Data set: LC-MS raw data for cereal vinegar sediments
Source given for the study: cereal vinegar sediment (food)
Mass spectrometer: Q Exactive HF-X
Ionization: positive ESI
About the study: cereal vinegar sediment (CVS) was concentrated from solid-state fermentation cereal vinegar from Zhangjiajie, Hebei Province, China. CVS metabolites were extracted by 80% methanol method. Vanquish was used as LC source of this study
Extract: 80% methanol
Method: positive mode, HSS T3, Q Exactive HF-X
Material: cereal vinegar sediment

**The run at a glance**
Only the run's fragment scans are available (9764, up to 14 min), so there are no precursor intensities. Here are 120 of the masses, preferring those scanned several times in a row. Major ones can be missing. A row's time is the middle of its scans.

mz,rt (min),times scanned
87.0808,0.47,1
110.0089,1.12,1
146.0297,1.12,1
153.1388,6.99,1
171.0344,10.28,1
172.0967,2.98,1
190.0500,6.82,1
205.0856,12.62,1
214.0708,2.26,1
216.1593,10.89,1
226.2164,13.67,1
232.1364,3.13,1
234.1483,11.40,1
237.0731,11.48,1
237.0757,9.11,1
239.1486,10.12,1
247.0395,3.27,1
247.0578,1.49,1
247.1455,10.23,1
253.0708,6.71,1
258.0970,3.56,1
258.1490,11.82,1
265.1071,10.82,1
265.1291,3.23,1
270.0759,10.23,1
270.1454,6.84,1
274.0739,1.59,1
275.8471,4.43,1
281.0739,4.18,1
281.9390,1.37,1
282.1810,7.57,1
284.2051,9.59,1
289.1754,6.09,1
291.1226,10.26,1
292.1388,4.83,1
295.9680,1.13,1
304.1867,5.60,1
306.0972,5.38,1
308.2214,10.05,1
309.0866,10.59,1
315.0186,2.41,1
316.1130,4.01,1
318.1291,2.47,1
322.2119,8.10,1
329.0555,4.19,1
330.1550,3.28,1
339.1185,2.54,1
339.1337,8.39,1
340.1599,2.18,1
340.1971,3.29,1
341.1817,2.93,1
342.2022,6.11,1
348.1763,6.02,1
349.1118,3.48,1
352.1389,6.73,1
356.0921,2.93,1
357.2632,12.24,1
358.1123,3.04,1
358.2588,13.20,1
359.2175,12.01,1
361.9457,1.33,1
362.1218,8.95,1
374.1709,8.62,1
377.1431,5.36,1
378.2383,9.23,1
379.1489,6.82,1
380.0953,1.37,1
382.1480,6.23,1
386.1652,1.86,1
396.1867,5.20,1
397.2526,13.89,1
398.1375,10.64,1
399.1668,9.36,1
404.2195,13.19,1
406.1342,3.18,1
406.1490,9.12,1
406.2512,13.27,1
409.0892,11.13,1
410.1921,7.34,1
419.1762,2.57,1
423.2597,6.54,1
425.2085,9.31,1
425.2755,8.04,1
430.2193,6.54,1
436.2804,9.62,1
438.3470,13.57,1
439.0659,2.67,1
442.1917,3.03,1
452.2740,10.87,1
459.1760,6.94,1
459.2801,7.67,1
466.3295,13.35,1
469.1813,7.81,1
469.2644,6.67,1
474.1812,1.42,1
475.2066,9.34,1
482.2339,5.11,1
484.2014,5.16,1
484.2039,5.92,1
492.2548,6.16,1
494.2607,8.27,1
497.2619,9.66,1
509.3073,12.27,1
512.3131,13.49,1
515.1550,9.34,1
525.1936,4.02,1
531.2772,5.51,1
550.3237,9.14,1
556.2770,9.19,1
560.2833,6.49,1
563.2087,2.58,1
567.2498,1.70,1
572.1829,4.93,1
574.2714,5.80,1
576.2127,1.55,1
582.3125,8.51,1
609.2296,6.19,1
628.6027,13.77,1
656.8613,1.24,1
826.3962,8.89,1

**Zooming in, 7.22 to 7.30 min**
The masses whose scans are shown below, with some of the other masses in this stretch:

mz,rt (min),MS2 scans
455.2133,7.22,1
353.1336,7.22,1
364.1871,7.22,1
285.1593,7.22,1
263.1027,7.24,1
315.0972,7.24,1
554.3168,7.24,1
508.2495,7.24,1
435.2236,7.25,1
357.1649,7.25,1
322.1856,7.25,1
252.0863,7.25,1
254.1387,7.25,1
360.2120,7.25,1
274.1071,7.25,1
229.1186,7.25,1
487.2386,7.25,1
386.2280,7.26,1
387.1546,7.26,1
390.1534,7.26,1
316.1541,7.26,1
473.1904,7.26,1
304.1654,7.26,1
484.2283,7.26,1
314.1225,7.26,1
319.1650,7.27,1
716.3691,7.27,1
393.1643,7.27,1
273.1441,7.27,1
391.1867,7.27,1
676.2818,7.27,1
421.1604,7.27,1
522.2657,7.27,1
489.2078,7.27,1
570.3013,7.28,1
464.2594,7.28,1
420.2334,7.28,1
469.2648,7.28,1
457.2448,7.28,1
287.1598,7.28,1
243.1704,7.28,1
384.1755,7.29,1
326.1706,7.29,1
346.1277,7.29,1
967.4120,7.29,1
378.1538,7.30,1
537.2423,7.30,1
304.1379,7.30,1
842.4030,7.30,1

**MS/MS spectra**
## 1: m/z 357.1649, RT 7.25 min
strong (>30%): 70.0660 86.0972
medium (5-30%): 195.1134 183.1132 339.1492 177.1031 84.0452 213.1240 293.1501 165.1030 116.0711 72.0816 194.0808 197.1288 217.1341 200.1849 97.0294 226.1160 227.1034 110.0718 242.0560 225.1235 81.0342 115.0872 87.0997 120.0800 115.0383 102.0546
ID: Ion formula probably C16H25N2O7+. Another ion of the same compound would help confirm this. Confidence 0.58.
Peak formulas, by exact mass:
- 70.0660 C4H8N+
- 72.0816 C4H10N+
- 81.0342 C5H5O+
- 84.0452 C4H6NO+
- 86.0972 C5H12N+
- 97.0294 C5H5O2+
- 102.0546 C4H8NO2+
- 115.0872 C5H11N2O+
- 116.0711 C5H10NO2+
- 165.1030 C9H13N2O+
- 177.1031 C10H13N2O+
- 183.1132 C9H15N2O2+
- 195.1134 C10H15N2O2+
- 197.1288 C10H17N2O2+
- 213.1240 C10H17N2O3+
- 217.1341 C13H17N2O+
- 225.1235 C11H17N2O3+
- 227.1034 C10H15N2O4+
- 293.1501 C15H21N2O4+ (loss of CH2O2 + H2O)

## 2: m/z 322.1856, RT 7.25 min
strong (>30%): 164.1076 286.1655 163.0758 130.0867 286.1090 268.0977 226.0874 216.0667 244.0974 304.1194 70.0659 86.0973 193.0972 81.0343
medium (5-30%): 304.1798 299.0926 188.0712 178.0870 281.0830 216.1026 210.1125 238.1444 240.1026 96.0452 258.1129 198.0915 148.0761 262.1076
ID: Precursor loses 2 H2O to 286.1655. Small ions: 164.1076 C10H14NO+, 130.0867 C6H12NO2+, 96.0452 C5H6NO+, 86.0973 C5H12N+, 81.0343 C5H5O+, 70.0659 C4H8N+. Possible markers: 86.0973 (leucine or isoleucine immonium), 70.0659 (proline immonium). Ranked ion formulas (unconfirmed): C14H28NO7+, score 0.31. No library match.

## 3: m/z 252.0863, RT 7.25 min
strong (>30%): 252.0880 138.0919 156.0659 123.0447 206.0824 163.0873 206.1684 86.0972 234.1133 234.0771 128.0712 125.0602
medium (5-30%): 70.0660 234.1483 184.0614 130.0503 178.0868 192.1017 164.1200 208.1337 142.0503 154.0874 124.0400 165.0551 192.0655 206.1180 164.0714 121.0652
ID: The ion is C12H14NO5+. Confidence 0.92.
Peak formulas, by exact mass:
- 70.0660 C4H8N+
- 121.0652 C8H9O+
- 123.0447 C7H7O2+
- 124.0400 C6H6NO2+
- 125.0602 C7H9O2+
- 128.0712 C6H10NO2+
- 130.0503 C5H8NO3+
- 138.0919 C8H12NO+
- 142.0503 C6H8NO3+
- 154.0874 C8H12NO2+ (loss of C4H2O3)
- 156.0659 C7H10NO3+ (loss of C5H4O2)
- 164.0714 C9H10NO2+ (loss of C3H4O3)
- 165.0551 C9H9O3+ (loss of C3H5NO2)
- 178.0868 C10H12NO2+ (loss of C2H2O3)
- 184.0614 C8H10NO4+ (loss of C4H4O)
- 192.0655 C10H10NO3+ (loss of C2H4O2)
- 206.0824 C11H12NO3+ (loss of CH2O2)
- 234.0771 C12H12NO4+ (loss of H2O)
- 252.0880 C12H14NO5+ precursor

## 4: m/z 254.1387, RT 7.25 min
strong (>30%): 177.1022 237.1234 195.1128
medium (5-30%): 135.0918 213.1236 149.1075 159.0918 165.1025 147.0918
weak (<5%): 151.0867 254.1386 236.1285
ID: Ion formula probably C13H20NO4+. Another ion of the same compound would help confirm this. Some main peaks are unassigned, so the spectrum may be mixed.

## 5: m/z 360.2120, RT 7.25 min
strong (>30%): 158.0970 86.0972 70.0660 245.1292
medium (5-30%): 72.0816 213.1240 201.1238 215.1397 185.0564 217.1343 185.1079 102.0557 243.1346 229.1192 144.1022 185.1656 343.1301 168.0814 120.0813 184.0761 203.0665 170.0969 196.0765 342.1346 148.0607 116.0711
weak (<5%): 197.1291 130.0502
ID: Ion formula probably C16H30N3O6+. Confidence 0.56.
Peak formulas, by exact mass:
- 70.0660 C4H8N+
- 72.0816 C4H10N+
- 86.0972 C5H12N+
- 102.0557 C4H8NO2+
- 116.0711 C5H10NO2+
- 120.0813 C8H10N+
- 130.0502 C5H8NO3+
- 144.1022 C7H14NO2+
- 148.0607 C5H10NO4+
- 158.0970 C11H12N+
- 168.0814 C12H10N+
- 170.0969 C12H12N+
- 184.0761 C12H10NO+
- 185.0564 C7H9N2O4+
- 185.1079 C12H13N2+
- 185.1656 C10H21N2O+
- 196.0765 C13H10NO+
- 197.1291 C10H17N2O2+
- 201.1238 C9H17N2O3+
- 203.0665 C7H11N2O5+
- 213.1240 C10H17N2O3+
- 215.1397 C10H19N2O3+
- 217.1343 C13H17N2O+
- 229.1192 C10H17N2O4+
- 243.1346 C11H19N2O4+
- 245.1292 C14H17N2O2+

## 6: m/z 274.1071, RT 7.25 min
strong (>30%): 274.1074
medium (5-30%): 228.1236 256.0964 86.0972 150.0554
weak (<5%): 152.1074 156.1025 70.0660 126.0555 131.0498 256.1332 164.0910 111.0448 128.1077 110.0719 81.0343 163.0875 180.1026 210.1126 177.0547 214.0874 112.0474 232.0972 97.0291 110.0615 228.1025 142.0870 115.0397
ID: Ion formula probably C15H16NO4+.

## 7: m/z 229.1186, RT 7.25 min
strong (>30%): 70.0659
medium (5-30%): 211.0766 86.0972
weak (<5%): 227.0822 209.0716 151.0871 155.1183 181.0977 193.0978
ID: Likely formula C10H16N2O4 ([M+H]+, ion C10H17N2O4+). Confidence 0.91. Likely class: Carboxylic acids and derivatives.
Peak formulas, by exact mass:
- 70.0659 C4H8N+
- 86.0972 C5H12N+

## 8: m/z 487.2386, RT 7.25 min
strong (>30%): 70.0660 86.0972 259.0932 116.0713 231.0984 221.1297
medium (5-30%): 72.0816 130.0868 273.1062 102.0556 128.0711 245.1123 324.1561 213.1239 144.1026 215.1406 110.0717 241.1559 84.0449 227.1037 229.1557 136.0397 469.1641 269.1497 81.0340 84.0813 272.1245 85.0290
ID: Small ions: 144.1026 C7H14NO2+, 130.0868 C6H12NO2+, 128.0711 C6H10NO2+, 116.0713 C5H10NO2+, 110.0717 C5H8N3+, 102.0556 C4H8NO2+, 86.0972 C5H12N+, 85.0290 C4H5O2+, 84.0813 C5H10N+, 84.0449 C4H6NO+, 81.0340 C5H5O+, 72.0816 C4H10N+, 70.0660 C4H8N+. Possible markers: 86.0972 (leucine or isoleucine immonium), 70.0660 (proline immonium). Formula: undetermined. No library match.

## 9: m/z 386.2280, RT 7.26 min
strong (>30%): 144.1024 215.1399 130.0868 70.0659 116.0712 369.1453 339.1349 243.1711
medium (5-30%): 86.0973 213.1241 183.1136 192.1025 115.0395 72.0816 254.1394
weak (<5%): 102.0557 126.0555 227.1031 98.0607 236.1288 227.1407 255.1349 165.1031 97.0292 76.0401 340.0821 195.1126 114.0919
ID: Likely formula C18H31N3O6 ([M+H]+, ion C18H32N3O6+). Confidence 0.93. Likely class: Carboxylic acids and derivatives.
Peak formulas, by exact mass:
- 70.0659 C4H8N+
- 72.0816 C4H10N+
- 86.0973 C5H12N+
- 98.0607 C5H8NO+
- 102.0557 C4H8NO2+
- 115.0395 C5H7O3+
- 116.0712 C5H10NO2+
- 126.0555 C6H8NO2+
- 130.0868 C6H12NO2+
- 144.1024 C7H14NO2+
- 183.1136 C9H15N2O2+
- 192.1025 C11H14NO2+
- 213.1241 C10H17N2O3+
- 215.1399 C10H19N2O3+
- 227.1031 C10H15N2O4+
- 236.1288 C13H18NO3+
- 243.1711 C12H23N2O3+
- 254.1394 C13H20NO4+

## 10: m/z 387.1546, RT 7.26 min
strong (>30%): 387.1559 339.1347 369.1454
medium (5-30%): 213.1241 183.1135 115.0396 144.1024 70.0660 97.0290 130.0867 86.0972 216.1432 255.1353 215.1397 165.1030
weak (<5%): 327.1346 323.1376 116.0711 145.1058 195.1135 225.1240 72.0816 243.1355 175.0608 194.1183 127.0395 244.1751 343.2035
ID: C20H23N2O6+ fits the precursor's mass; [M+H]+ of C20H22N2O6. Structure not assigned.
Peak formulas, by exact mass:
- 70.0660 C4H8N+
- 72.0816 C4H10N+
- 86.0972 C5H12N+
- 97.0290 C5H5O2+
- 115.0396 C5H7O3+
- 116.0711 C5H10NO2+
- 127.0395 C6H7O3+
- 130.0867 C6H12NO2+
- 144.1024 C7H14NO2+
- 165.1030 C9H13N2O+
- 175.0608 C7H11O5+
- 183.1135 C9H15N2O2+
- 194.1183 C11H16NO2+
- 195.1135 C10H15N2O2+
- 213.1241 C10H17N2O3+
- 225.1240 C11H17N2O3+
- 255.1353 C12H19N2O4+
- 327.1346 C18H19N2O4+ (loss of C2H4O2)
- 339.1347 C19H19N2O4+ (loss of CH4O2)
- 369.1454 C20H21N2O5+ (loss of H2O)
- 387.1559 C20H23N2O6+ precursor

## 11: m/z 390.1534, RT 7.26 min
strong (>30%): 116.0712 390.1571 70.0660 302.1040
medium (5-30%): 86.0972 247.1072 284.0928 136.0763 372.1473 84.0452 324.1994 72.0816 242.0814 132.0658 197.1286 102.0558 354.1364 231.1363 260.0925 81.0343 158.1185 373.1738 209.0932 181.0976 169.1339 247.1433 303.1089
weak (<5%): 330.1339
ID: Ion formula probably C20H24NO7+. Confidence 0.78.
Peak formulas, by exact mass:
- 70.0660 C4H8N+
- 72.0816 C4H10N+
- 81.0343 C5H5O+
- 84.0452 C4H6NO+
- 86.0972 C5H12N+
- 102.0558 C4H8NO2+
- 116.0712 C5H10NO2+
- 132.0658 C5H10NO3+
- 136.0763 C8H10NO+
- 158.1185 C8H16NO2+
- 242.0814 C14H12NO3+
- 260.0925 C14H14NO4+
- 284.0928 C16H14NO4+
- 302.1040 C16H16NO5+ (loss of C4H8O2)
- 354.1364 C20H20NO5+ (loss of 2 H2O)
- 390.1571 C20H24NO7+ precursor

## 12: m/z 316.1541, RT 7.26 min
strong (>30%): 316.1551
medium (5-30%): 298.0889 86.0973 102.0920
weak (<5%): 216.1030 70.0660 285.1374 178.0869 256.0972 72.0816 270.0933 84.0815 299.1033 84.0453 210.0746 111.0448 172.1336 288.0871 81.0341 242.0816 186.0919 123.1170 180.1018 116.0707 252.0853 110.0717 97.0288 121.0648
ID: Small ions: 123.1170 C9H15+, 116.0707 C5H10NO2+, 111.0448 C6H7O2+, 110.0717 C5H8N3+, 102.0920 C5H12NO+, 97.0288 C5H5O2+, 86.0973 C5H12N+, 84.0815 C5H10N+, 84.0453 C4H6NO+, 81.0341 C5H5O+, 72.0816 C4H10N+, 70.0660 C4H8N+. Possible markers: 86.0973 (leucine or isoleucine immonium), 84.0815 (lysine or pipecolate immonium), 84.0453 (glutamate or glutamine fragment). Formula: undetermined. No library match.

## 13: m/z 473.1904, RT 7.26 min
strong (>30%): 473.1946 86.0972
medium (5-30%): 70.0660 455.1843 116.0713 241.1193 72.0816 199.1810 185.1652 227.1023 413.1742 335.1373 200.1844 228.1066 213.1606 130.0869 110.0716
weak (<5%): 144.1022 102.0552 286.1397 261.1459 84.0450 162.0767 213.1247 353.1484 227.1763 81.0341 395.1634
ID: Small ions: 162.0767 C6H12NO4+, 144.1022 C7H14NO2+, 130.0869 C6H12NO2+, 116.0713 C5H10NO2+, 110.0716 C5H8N3+, 102.0552 C4H8NO2+, 86.0972 C5H12N+, 84.0450 C4H6NO+, 81.0341 C5H5O+, 72.0816 C4H10N+, 70.0660 C4H8N+. Possible markers: 86.0972 (leucine or isoleucine immonium), 70.0660 (proline immonium). Formula: undetermined. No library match.

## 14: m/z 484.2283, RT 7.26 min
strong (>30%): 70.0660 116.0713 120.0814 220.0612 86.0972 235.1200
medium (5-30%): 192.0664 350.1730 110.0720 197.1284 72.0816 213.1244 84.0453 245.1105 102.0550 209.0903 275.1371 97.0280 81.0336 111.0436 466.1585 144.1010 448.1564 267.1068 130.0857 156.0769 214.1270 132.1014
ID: Ion formula probably C22H34N3O9+. Confidence 0.53.
Peak formulas, by exact mass:
- 70.0660 C4H8N+
- 72.0816 C4H10N+
- 81.0336 C5H5O+
- 84.0453 C4H6NO+
- 86.0972 C5H12N+
- 97.0280 C5H5O2+
- 102.0550 C4H8NO2+
- 110.0720 C5H8N3+
- 116.0713 C5H10NO2+
- 120.0814 C8H10N+
- 156.0769 C6H10N3O2+
- 192.0664 C10H10NO3+
- 197.1284 C10H17N2O2+
- 213.1244 C10H17N2O3+
- 220.0612 C11H10NO4+
- 350.1730 C17H24N3O5+

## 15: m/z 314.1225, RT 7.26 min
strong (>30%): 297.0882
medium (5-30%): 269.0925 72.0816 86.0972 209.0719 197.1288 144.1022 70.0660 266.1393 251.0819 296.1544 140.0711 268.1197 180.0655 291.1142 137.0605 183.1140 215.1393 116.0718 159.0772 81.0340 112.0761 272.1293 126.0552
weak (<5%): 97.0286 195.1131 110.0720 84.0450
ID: Small ions: 159.0772 C6H11N2O3+, 144.1022 C7H14NO2+, 140.0711 C7H10NO2+, 137.0605 C8H9O2+, 126.0552 C6H8NO2+, 112.0761 C6H10NO+, 86.0972 C5H12N+, 81.0340 C5H5O+, 72.0816 C4H10N+, 70.0660 C4H8N+. Possible markers: 86.0972 (leucine or isoleucine immonium), 70.0660 (proline immonium). Formula: undetermined. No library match.

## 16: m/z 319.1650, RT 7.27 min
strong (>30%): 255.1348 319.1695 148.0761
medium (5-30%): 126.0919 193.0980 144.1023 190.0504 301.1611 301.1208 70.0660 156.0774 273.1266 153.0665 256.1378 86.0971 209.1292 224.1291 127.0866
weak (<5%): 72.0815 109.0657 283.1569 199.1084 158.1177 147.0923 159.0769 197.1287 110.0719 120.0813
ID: Ranked ion formulas (unconfirmed): C17H23N2O4+, score 0.86. Top candidate: [M+H]+ of C17H22N2O4. Assuming C17H23N2O4+: assigned ions: 255.1348 C12H19N2O4+, 224.1291 C12H18NO3+, 209.1292 C11H17N2O2+, 193.0980 C10H13N2O2+, 190.0504 C10H8NO3+, 153.0665 C7H9N2O2+, 148.0761 C9H10NO+, 144.1023 C7H14NO2+, 127.0866 C6H11N2O+, 126.0919 C7H12NO+, 86.0971 C5H12N+, 70.0660 C4H8N+. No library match.

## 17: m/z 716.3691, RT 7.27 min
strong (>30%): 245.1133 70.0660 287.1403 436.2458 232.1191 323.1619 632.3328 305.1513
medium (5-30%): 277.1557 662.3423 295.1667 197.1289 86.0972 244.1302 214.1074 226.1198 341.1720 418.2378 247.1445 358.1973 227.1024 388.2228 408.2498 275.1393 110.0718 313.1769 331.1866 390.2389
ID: Precursor loses 3 H2O to 662.3423. Small ions: 110.0718 C5H8N3+, 86.0972 C5H12N+, 70.0660 C4H8N+. Possible markers: 86.0972 (leucine or isoleucine immonium), 70.0660 (proline immonium). Formula: undetermined. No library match.

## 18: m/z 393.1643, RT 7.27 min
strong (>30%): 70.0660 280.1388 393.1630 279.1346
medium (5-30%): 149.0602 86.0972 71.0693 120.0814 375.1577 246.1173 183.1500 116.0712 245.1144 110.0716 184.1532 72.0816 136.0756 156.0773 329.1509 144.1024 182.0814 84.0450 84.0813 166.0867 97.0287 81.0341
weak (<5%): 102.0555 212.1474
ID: Ion formula probably C19H25N2O7+. This scan alone may not settle the call. Confidence 0.59.
Peak formulas, by exact mass:
- 70.0660 C4H8N+
- 72.0816 C4H10N+
- 81.0341 C5H5O+
- 84.0450 C4H6NO+
- 84.0813 C5H10N+
- 86.0972 C5H12N+
- 97.0287 C5H5O2+
- 102.0555 C4H8NO2+
- 116.0712 C5H10NO2+
- 120.0814 C8H10N+
- 136.0756 C8H10NO+
- 144.1024 C7H14NO2+
- 149.0602 C9H9O2+
- 166.0867 C9H12NO2+
- 182.0814 C9H12NO3+
- 183.1500 C10H19N2O+
- 245.1144 C10H17N2O5+
- 279.1346 C14H19N2O4+
- 329.1509 C18H21N2O4+ (loss of CH2O2 + H2O)
- 375.1577 C19H23N2O6+ (loss of H2O)
- 393.1630 C19H25N2O7+ precursor

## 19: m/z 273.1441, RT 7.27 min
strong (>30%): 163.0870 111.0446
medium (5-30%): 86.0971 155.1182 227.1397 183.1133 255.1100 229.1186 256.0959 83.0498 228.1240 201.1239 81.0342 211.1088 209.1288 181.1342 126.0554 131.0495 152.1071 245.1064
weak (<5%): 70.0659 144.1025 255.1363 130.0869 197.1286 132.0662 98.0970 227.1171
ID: The ion is C12H21N2O5+. Confidence 1.00.
Peak formulas, by exact mass:
- 70.0659 C4H8N+
- 81.0342 C5H5O+
- 83.0498 C5H7O+
- 86.0971 C5H12N+
- 111.0446 C6H7O2+
- 126.0554 C6H8NO2+
- 130.0869 C6H12NO2+
- 131.0495 C9H7O+
- 144.1025 C7H14NO2+
- 152.1071 C9H14NO+
- 155.1182 C8H15N2O+
- 163.0870 C9H11N2O+
- 181.1342 C10H17N2O+ (loss of C2H4O4)
- 183.1133 C9H15N2O2+ (loss of C3H6O3)
- 197.1286 C10H17N2O2+ (loss of C2H4O3)
- 201.1239 C9H17N2O3+ (loss of C3H4O2)
- 209.1288 C11H17N2O2+ (loss of CH2O2 + H2O)
- 211.1088 C10H15N2O3+ (loss of C2H6O2)
- 227.1397 C11H19N2O3+ (loss of CH2O2)
- 228.1240 C11H18NO4+ (loss of CH3NO)
- 229.1186 C10H17N2O4+ (loss of C2H4O)

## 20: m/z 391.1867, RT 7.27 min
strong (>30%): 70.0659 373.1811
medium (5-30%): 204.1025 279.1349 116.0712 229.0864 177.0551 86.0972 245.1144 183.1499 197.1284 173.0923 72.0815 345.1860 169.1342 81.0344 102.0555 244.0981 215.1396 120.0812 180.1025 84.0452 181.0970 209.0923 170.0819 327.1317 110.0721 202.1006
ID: Small ions: 173.0923 C7H13N2O3+, 170.0819 C8H12NO3+, 169.1342 C9H17N2O+, 120.0812 C8H10N+, 116.0712 C5H10NO2+, 110.0721 C5H8N3+, 102.0555 C4H8NO2+, 86.0972 C5H12N+, 84.0452 C4H6NO+, 81.0344 C5H5O+, 72.0815 C4H10N+, 70.0659 C4H8N+. Possible markers: 86.0972 (leucine or isoleucine immonium), 70.0659 (proline immonium). Formula: undetermined. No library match.

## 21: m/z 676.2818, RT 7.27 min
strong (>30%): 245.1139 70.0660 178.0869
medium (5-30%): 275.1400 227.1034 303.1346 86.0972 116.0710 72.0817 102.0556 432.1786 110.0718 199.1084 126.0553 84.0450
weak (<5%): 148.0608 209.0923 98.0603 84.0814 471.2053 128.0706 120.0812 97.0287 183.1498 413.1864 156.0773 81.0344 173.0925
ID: Small ions: 126.0553 C6H8NO2+, 116.0710 C5H10NO2+, 110.0718 C5H8N3+, 102.0556 C4H8NO2+, 86.0972 C5H12N+, 84.0450 C4H6NO+, 72.0817 C4H10N+, 70.0660 C4H8N+. Possible markers: 70.0660 (proline immonium). Formula: undetermined. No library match.

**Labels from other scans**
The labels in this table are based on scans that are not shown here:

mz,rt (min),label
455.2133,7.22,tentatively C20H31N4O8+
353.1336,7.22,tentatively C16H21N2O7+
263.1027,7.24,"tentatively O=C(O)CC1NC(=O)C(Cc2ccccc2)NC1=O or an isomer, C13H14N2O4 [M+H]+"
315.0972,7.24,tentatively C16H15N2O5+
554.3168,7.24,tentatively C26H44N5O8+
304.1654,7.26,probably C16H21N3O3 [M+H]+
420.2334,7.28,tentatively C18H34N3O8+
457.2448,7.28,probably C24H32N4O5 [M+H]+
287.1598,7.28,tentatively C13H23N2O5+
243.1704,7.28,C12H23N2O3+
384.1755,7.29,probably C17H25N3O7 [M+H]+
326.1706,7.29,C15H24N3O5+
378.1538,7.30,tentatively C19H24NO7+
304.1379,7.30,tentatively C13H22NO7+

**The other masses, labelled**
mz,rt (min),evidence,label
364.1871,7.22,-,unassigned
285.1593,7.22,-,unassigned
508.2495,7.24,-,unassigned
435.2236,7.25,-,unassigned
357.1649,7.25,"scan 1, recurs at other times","tentatively C16H25N2O7+ (perhaps background, or a peak's tail)"
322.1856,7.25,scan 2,unassigned
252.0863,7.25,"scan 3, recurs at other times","C12H14NO5+ (perhaps background, or a peak's tail)"
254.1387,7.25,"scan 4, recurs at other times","tentatively C13H20NO4+ (the spectrum may be mixed) (perhaps background, or a peak's tail)"
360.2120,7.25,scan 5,tentatively C16H30N3O6+
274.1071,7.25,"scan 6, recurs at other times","tentatively C15H16NO4+ (perhaps background, or a peak's tail)"
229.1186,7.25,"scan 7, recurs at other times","probably C10H16N2O4 [M+H]+ (perhaps background, or a peak's tail)"
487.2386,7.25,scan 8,unassigned
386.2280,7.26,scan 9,probably C18H31N3O6 [M+H]+
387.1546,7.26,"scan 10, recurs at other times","probably C20H22N2O6 [M+H]+ (perhaps background, or a peak's tail)"
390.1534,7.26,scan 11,tentatively C20H24NO7+
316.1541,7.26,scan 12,unassigned
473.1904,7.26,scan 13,unassigned
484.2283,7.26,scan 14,tentatively C22H34N3O9+
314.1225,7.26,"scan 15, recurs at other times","unassigned (perhaps background, or a peak's tail)"
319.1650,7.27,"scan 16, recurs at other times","unassigned (perhaps background, or a peak's tail)"
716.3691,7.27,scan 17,unassigned
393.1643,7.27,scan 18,tentatively C19H25N2O7+
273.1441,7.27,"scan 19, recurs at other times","C12H21N2O5+ (perhaps background, or a peak's tail)"
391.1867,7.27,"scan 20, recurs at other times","unassigned (perhaps background, or a peak's tail)"
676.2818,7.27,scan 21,unassigned
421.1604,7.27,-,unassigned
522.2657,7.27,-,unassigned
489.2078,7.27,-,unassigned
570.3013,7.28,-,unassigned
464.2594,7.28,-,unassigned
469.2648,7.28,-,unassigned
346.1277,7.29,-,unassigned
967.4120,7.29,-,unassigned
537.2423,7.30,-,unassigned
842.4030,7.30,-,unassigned